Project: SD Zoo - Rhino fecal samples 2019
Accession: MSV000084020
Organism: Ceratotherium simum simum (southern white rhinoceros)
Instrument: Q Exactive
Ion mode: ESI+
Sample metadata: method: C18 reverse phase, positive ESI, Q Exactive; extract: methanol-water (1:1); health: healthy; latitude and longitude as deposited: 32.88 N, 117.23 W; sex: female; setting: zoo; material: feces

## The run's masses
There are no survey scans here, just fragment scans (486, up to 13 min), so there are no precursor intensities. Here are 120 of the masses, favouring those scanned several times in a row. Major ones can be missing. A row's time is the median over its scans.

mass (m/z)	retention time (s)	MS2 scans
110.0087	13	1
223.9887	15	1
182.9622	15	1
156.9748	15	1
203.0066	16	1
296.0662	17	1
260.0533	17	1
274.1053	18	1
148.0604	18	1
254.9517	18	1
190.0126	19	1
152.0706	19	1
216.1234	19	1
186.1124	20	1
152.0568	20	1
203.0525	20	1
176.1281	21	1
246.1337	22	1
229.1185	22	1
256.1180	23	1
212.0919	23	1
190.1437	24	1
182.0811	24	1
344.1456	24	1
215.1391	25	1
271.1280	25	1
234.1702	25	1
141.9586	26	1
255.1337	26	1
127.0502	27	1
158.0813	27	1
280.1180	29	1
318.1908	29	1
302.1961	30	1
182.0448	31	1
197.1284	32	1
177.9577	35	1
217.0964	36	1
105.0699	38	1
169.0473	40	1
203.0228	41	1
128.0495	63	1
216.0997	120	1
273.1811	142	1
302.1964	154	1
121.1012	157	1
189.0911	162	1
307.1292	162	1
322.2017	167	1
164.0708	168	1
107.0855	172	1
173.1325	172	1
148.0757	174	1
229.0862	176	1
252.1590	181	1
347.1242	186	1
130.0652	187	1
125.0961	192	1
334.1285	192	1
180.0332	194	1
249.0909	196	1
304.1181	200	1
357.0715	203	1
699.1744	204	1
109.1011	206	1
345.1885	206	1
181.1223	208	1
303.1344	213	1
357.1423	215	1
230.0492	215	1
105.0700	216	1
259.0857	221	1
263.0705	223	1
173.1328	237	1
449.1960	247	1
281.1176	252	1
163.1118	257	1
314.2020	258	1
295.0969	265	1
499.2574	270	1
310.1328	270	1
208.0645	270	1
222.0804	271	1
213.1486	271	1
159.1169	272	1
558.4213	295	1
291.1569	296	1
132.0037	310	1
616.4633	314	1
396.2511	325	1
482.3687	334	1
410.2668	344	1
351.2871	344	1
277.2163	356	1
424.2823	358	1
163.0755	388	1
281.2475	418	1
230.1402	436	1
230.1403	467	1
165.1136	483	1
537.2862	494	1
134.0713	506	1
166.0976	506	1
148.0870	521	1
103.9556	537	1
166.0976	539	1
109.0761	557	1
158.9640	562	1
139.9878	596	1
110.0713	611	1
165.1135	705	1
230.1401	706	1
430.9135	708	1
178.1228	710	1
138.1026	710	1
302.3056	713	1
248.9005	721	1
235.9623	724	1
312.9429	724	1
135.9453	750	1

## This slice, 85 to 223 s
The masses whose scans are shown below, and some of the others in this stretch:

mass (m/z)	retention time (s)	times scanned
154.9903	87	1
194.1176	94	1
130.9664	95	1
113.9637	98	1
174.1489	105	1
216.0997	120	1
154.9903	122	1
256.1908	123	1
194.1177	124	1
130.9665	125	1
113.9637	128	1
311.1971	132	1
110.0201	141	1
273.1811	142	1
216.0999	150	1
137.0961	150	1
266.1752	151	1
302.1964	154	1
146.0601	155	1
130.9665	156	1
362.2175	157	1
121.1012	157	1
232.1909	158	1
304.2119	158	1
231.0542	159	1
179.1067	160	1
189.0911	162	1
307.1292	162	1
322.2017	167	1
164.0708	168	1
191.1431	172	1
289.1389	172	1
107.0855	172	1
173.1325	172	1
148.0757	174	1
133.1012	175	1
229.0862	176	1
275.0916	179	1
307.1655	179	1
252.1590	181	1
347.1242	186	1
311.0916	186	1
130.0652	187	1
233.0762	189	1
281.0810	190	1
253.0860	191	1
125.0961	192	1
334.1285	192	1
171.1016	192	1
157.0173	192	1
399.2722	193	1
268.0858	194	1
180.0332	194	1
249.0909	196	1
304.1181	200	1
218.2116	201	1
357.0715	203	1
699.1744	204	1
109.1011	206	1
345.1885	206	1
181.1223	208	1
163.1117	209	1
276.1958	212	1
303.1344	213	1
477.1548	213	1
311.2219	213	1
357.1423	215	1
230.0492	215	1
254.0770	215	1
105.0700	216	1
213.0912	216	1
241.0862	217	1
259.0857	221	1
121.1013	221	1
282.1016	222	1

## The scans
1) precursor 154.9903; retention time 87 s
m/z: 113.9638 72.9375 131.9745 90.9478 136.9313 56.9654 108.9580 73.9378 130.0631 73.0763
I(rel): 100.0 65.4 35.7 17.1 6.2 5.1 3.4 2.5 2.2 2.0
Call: Reads as inorganic or metal-containing ion. Confidence 0.80.

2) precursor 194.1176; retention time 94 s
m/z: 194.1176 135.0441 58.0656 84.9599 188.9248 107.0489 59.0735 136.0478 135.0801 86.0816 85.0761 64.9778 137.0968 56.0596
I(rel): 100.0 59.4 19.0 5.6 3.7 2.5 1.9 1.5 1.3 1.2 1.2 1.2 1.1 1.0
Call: [M]+ of C11H16NO2; best candidate, uncertain: (4-carboxyphenyl)methyl-trimethylazanium, C[N+](C)(C)Cc1ccc(C(=O)O)cc1. Confidence 0.56.
Ranked candidates for C11H16NO2 [M]+: 56% (4-carboxyphenyl)methyl-trimethylazanium, C[N+](C)(C)Cc1ccc(C(=O)O)cc1; 6% (3-carboxyphenyl)methyl-trimethylazanium, C[N+](C)(C)Cc1cccc(C(=O)O)c1; 38% not listed
Peak assignments: 58.0656 = C3H8N+; 107.0489 = C7H7O+ loss of C4H9NO; 135.0441 = C8H7O2+ loss of C3H9N; 194.1176 = C11H16NO2+ precursor

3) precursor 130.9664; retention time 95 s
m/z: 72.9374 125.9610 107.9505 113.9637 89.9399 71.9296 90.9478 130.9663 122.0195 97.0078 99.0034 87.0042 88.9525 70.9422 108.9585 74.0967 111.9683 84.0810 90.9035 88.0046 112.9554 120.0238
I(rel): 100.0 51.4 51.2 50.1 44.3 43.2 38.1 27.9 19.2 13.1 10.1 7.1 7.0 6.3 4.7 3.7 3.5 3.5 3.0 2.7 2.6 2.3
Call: Reads as inorganic or metal-containing ion. Confidence 0.80.

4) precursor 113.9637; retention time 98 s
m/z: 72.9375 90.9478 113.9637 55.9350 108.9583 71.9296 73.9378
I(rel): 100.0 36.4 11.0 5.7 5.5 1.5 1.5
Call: Reads as inorganic or metal-containing ion. Confidence 0.80.

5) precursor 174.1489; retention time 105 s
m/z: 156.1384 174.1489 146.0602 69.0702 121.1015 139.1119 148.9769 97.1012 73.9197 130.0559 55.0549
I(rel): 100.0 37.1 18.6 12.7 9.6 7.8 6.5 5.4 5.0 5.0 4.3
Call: [M+H]+ of C9H19NO2; best candidate, uncertain: 9-aminononanoic acid, NCCCCCCCCC(=O)O. Confidence 0.65.
Ranked candidates for C9H19NO2 [M+H]+: 65% 9-aminononanoic acid, NCCCCCCCCC(=O)O; 35% not listed
Peak assignments: 55.0549 = C4H7+; 69.0702 = C5H9+; 97.1012 = C7H13+ loss of C2H7NO2; 121.1015 = C9H13+ loss of 2 H2O + NH3; 139.1119 = C9H15O+ loss of H2O + NH3; 156.1384 = C9H18NO+ loss of H2O; 174.1489 = C9H20NO2+ precursor

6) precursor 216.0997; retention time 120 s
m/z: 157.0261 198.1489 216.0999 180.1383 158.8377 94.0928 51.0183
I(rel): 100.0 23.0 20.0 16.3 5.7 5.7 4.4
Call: Tentative composition C11H15NNaO2+. Confidence 0.60.
Ranked candidates for C11H15NO2 [M+Na]+: 10% 2-phenyl-2-(trimethylazaniumyl)acetate, C[N+](C)(C)C(C(=O)[O-])c1ccccc1; 90% not listed
Peak assignments: 157.0261 = C8H6NaO2+ loss of C3H9N; 216.0999 = C11H15NNaO2+ precursor

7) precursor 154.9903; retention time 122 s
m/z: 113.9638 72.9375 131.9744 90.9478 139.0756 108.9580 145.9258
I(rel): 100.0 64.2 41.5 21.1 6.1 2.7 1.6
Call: Reads as inorganic or metal-containing ion. Confidence 0.80.

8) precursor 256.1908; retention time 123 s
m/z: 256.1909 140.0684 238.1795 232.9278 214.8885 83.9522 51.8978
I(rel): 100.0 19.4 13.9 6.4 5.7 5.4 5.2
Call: Tentative composition C14H26NO3+. This scan alone may not settle the call.

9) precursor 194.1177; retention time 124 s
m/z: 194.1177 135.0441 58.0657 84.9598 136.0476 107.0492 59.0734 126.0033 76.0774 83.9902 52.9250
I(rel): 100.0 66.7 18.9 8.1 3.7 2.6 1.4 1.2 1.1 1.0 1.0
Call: [M]+ of C11H16NO2; best candidate, uncertain: (4-carboxyphenyl)methyl-trimethylazanium, C[N+](C)(C)Cc1ccc(C(=O)O)cc1. Confidence 0.57.
Ranked candidates for C11H16NO2 [M]+: 57% (4-carboxyphenyl)methyl-trimethylazanium, C[N+](C)(C)Cc1ccc(C(=O)O)cc1; 6% (3-carboxyphenyl)methyl-trimethylazanium, C[N+](C)(C)Cc1cccc(C(=O)O)c1; 37% not listed
Peak assignments: 58.0657 = C3H8N+; 135.0441 = C8H7O2+ loss of C3H9N; 194.1177 = C11H16NO2+ precursor

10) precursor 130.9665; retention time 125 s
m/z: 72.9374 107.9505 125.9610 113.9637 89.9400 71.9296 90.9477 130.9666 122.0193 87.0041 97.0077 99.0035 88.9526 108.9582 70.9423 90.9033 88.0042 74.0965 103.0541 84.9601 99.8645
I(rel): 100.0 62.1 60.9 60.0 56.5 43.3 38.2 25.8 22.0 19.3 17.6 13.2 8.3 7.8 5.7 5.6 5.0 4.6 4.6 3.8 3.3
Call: Reads as inorganic or metal-containing ion. Confidence 0.80.

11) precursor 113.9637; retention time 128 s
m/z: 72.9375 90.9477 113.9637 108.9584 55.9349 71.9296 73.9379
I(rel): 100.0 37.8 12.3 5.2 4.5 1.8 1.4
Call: Reads as inorganic or metal-containing ion. Confidence 0.80.

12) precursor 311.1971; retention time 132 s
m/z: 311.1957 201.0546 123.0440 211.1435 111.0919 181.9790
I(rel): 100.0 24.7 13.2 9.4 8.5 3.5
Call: Tentative composition C16H27N2O4+. This ion alone may not settle the call. Confidence 0.55.
Peak assignments: 111.0919 = C6H11N2+; 123.0440 = C7H7O2+; 211.1435 = C11H19N2O2+; 311.1957 = C16H27N2O4+ precursor

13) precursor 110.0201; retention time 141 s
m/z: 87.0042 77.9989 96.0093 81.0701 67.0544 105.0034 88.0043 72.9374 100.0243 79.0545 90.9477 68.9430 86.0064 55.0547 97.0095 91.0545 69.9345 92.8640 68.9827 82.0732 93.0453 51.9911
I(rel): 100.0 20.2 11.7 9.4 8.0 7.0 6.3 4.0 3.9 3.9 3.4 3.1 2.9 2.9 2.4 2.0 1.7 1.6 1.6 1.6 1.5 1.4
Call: Reads as inorganic or metal-containing ion. This scan alone may not settle the call. Confidence 0.90.

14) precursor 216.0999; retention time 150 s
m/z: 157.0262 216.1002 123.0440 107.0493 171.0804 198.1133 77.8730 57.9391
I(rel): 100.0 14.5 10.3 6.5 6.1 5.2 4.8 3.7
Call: Ion C11H15NNaO2+, likely [M+Na]+ of C11H15NO2; structure open. This scan alone may not settle the call. Confidence 0.75.
Peak assignments: 107.0493 = C7H7O+; 123.0440 = C7H7O2+ loss of C4H8NNa; 157.0262 = C8H6NaO2+ loss of C3H9N; 216.1002 = C11H15NNaO2+ precursor

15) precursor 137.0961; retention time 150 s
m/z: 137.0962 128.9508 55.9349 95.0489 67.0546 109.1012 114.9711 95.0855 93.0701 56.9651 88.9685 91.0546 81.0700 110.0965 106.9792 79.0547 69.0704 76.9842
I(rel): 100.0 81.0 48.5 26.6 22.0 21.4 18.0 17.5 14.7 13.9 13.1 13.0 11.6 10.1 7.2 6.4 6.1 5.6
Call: Ion formula C9H13O+; adduct and structure open.

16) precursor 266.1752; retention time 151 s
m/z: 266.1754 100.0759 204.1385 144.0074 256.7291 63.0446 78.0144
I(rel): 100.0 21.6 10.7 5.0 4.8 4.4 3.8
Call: Ion C15H24NO3+, likely [M+H]+ of C15H23NO3; structure open. Confidence 0.88.
Ranked candidates for C15H23NO3 [M+H]+: 17% 1-(2,5-dimethylphenoxy)-3-morpholin-4-ylpropan-2-ol, Cc1ccc(C)c(OCC(O)CN2CCOCC2)c1; 83% not listed
Peak assignments: 63.0446 = C2H7O2+; 100.0759 = C5H10NO+; 204.1385 = C13H18NO+ loss of C2H6O2; 266.1754 = C15H24NO3+ precursor

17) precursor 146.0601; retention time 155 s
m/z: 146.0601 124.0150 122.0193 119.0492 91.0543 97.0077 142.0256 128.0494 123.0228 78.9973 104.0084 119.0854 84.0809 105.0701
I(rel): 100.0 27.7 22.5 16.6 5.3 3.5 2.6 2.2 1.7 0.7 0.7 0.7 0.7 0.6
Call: Ion formula C9H8NO+; adduct and structure open.

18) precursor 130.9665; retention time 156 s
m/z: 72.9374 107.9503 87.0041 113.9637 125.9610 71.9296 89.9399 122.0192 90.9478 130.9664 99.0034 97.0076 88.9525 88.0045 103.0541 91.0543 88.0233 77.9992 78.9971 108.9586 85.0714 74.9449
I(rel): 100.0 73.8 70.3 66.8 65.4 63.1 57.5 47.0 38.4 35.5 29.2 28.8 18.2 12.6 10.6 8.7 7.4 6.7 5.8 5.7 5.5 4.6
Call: Probably not a sample metabolite as such: iron adduct ion, FeC2H5NO2+. Confidence 0.97.

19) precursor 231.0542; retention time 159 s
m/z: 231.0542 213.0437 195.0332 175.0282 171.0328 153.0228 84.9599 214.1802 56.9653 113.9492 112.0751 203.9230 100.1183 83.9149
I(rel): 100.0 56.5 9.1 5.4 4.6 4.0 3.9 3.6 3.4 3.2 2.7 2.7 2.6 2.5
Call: Reads as metal adduct ion. Confidence 0.95.

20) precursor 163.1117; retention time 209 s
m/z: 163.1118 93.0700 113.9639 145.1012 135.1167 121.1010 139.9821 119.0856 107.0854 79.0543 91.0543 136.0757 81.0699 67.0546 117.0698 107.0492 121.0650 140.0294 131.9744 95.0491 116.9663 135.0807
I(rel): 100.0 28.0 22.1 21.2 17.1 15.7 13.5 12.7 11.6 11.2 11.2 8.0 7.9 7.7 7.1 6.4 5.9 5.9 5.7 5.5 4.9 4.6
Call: Ion formula C11H15O+; adduct and structure open. Confidence 1.00.
Peak assignments: 67.0546 = C5H7+ loss of C6H8O; 79.0543 = C6H7+ loss of C5H8O; 81.0699 = C6H9+ loss of C5H6O; 91.0543 = C7H7+ loss of C4H8O; 93.0700 = C7H9+ loss of C4H6O; 95.0491 = C6H7O+ loss of C5H8; 107.0492 = C7H7O+ loss of C4H8; 107.0854 = C8H11+ loss of C3H4O; 117.0698 = C9H9+ loss of C2H6O; 119.0856 = C9H11+ loss of C2H4O; 121.0650 = C8H9O+ loss of C3H6; 121.1010 = C9H13+ loss of C2H2O; 135.0807 = C9H11O+ loss of C2H4; 135.1167 = C10H15+ loss of CO; 145.1012 = C11H13+ loss of H2O; 163.1118 = C11H15O+ precursor

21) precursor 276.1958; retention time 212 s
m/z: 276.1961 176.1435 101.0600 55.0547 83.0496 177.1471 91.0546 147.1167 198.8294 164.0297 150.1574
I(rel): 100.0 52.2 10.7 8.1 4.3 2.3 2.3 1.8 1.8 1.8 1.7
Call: Ion formula C17H26NO2+; adduct and structure open. Confidence 0.99.
Peak assignments: 55.0547 = C4H7+; 83.0496 = C5H7O+; 91.0546 = C7H7+; 101.0600 = C5H9O2+; 176.1435 = C12H18N+; 276.1961 = C17H26NO2+ precursor

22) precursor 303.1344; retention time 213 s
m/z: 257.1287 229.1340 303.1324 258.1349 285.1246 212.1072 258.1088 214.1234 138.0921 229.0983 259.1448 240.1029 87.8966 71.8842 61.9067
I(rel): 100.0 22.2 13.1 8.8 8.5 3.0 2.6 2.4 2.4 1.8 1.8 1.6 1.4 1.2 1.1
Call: Ion C16H19N2O4+, likely [M+H]+ of C16H18N2O4; structure open. Confidence 0.92.
Ranked candidates for C16H18N2O4 [M+H]+: 10% C=CC1=C(C)C(=CC2=C(C)C(CCC(=O)O)C(=O)N2)NC1=O; 7% CCC1=C(C)C(=O)NC1=CC1=NC(=O)C(CCC(=O)O)=C1C (in silico); 83% not listed
Peak assignments: 229.1340 = C14H17N2O+ loss of C2H2O3; 257.1287 = C15H17N2O2+ loss of CH2O2; 285.1246 = C16H17N2O3+ loss of H2O; 303.1324 = C16H19N2O4+ precursor

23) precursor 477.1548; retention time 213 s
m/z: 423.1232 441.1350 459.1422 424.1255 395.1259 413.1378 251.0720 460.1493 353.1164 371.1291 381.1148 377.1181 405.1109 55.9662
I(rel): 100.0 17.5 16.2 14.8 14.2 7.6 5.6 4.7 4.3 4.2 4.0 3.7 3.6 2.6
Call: Ion C27H25O8+, likely [M+H]+ of C27H24O8; structure open. Confidence 0.90.
Peak assignments: 371.1291 = C24H19O4+; 413.1378 = C26H21O5+ loss of CH2O2 + H2O; 423.1232 = C27H19O5+ loss of 3 H2O; 441.1350 = C27H21O6+ loss of 2 H2O

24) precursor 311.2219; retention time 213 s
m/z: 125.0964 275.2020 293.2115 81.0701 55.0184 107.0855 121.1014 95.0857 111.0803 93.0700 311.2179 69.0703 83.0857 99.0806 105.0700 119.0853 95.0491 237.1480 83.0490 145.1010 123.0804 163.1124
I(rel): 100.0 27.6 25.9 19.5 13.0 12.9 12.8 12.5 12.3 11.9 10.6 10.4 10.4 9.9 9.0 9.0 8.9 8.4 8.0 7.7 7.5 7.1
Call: Ion formula C18H31O4+; adduct and structure open. Confidence 1.00.
Peak assignments: 55.0184 = C3H3O+; 69.0703 = C5H9+; 81.0701 = C6H9+; 83.0490 = C5H7O+; 83.0857 = C6H11+; 93.0700 = C7H9+; 95.0491 = C6H7O+; 95.0857 = C7H11+; 99.0806 = C6H11O+; 105.0700 = C8H9+; 107.0855 = C8H11+; 111.0803 = C7H11O+; 119.0853 = C9H11+; 121.1014 = C9H13+; 123.0804 = C8H11O+; 125.0964 = C8H13O+; 145.1010 = C11H13+; 163.1124 = C11H15O+; 237.1480 = C14H21O3+ loss of C4H10O; 293.2115 = C18H29O3+ loss of H2O

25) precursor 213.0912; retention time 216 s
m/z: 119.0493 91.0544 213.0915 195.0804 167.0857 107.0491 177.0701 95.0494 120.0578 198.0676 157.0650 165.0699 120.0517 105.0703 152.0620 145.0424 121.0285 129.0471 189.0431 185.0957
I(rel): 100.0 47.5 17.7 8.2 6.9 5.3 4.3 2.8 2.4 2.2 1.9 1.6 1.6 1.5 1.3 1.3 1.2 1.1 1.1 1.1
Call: Ion formula C14H13O2+; adduct and structure open. Confidence 1.00.
Peak assignments: 91.0544 = C7H7+; 107.0491 = C7H7O+; 119.0493 = C8H7O+ loss of C6H6O; 167.0857 = C13H11+ loss of CH2O2; 177.0701 = C14H9+ loss of 2 H2O; 195.0804 = C14H11O+ loss of H2O; 213.0915 = C14H13O2+ precursor

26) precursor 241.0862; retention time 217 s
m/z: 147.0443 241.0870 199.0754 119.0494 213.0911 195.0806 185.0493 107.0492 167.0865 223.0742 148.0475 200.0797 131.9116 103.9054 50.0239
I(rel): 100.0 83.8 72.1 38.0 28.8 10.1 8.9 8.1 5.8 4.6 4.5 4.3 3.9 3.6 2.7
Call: Ion C15H13O3+, likely [M+H]+ of C15H12O3; structure open. Confidence 0.79.
Ranked candidates for C15H12O3 [M+H]+: 6% 2,3-bis(4-hydroxyphenyl)prop-2-enal, O=CC(=Cc1ccc(O)cc1)c1ccc(O)cc1; 3% 3,3-bis(4-hydroxyphenyl)prop-2-enal, O=CC=C(c1ccc(O)cc1)c1ccc(O)cc1; 3% 3-(4-hydroxyphenyl)-1H-isochromen-7-ol, Oc1ccc(C2=Cc3ccc(O)cc3CO2)cc1; 88% not listed
Peak assignments: 107.0492 = C7H7O+; 119.0494 = C8H7O+; 147.0443 = C9H7O2+ loss of C6H6O; 167.0865 = C13H11+ loss of C2H2O3; 195.0806 = C14H11O+ loss of CH2O2; 199.0754 = C13H11O2+ loss of C2H2O; 213.0911 = C14H13O2+ loss of CO; 241.0870 = C15H13O3+ precursor

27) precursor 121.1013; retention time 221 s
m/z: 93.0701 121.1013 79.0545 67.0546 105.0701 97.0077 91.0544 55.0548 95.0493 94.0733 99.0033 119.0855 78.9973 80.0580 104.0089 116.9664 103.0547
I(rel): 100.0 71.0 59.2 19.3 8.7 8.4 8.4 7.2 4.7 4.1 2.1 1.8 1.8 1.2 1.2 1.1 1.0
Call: Ion formula C9H13+; adduct and structure open. Confidence 1.00.
Peak assignments: 55.0548 = C4H7+ loss of C5H6; 67.0546 = C5H7+ loss of C4H6; 79.0545 = C6H7+ loss of C3H6; 91.0544 = C7H7+ loss of C2H6; 93.0701 = C7H9+ loss of C2H4; 105.0701 = C8H9+ loss of CH4; 121.1013 = C9H13+ precursor

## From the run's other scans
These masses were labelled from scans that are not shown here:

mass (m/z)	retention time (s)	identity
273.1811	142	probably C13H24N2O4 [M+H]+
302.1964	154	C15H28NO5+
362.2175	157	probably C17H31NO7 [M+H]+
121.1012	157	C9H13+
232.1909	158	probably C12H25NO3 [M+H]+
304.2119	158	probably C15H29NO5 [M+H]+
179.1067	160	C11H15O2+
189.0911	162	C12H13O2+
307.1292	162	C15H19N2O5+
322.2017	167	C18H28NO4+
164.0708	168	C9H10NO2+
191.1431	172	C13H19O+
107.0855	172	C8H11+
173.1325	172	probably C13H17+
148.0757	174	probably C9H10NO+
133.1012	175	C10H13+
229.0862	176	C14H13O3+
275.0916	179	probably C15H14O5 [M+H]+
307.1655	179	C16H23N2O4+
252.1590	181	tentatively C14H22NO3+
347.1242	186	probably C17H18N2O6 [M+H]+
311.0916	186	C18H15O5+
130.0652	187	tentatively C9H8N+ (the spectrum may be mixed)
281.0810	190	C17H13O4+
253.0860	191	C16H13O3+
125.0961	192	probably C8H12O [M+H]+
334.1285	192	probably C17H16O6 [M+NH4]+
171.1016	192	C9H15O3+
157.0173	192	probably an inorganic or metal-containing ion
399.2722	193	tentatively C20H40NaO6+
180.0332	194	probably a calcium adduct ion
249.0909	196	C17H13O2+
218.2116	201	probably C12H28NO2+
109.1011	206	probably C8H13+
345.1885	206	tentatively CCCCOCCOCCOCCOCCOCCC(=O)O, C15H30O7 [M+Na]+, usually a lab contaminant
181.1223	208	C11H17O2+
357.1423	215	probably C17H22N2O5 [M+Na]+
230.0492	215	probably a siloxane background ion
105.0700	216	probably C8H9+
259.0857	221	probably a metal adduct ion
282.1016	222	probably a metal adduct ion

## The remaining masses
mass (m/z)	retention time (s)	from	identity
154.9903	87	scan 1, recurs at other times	probably an inorganic or metal-containing ion (perhaps background, or a peak's tail)
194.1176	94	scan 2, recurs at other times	tentatively (4-carboxyphenyl)methyl-trimethylazanium, C11H16NO2 [M]+, usually a lab contaminant (perhaps background, or a peak's tail)
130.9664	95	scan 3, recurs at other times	probably an inorganic or metal-containing ion (perhaps background, or a peak's tail)
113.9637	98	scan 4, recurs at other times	probably an inorganic or metal-containing ion (perhaps background, or a peak's tail)
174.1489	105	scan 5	tentatively 9-aminononanoic acid, C9H19NO2 [M+H]+
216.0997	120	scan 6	tentatively C11H15NNaO2+
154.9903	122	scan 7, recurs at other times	probably an inorganic or metal-containing ion (perhaps background, or a peak's tail)
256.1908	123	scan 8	tentatively C14H26NO3+
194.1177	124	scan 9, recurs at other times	tentatively (4-carboxyphenyl)methyl-trimethylazanium, C11H16NO2 [M]+, usually a lab contaminant (perhaps background, or a peak's tail)
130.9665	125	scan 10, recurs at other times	probably an inorganic or metal-containing ion (perhaps background, or a peak's tail)
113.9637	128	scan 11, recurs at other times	probably an inorganic or metal-containing ion (perhaps background, or a peak's tail)
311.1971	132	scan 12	tentatively C16H27N2O4+
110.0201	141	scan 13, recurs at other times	probably an inorganic or metal-containing ion (perhaps background, or a peak's tail)
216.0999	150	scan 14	probably C11H15NO2 [M+Na]+
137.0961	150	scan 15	probably C9H13O+
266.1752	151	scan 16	probably C15H23NO3 [M+H]+
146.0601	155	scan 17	probably C9H8NO+
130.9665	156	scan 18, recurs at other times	probably an iron adduct ion (perhaps background, or a peak's tail)
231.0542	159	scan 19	probably a metal adduct ion
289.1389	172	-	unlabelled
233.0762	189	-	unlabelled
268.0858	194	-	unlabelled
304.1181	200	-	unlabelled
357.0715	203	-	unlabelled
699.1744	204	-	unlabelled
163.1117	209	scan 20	C11H15O+
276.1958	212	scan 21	C17H26NO2+
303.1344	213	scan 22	probably C16H18N2O4 [M+H]+
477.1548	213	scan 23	probably C27H24O8 [M+H]+
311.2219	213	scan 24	C18H31O4+
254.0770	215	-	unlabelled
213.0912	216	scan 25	C14H13O2+
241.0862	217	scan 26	probably C15H12O3 [M+H]+
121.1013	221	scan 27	C9H13+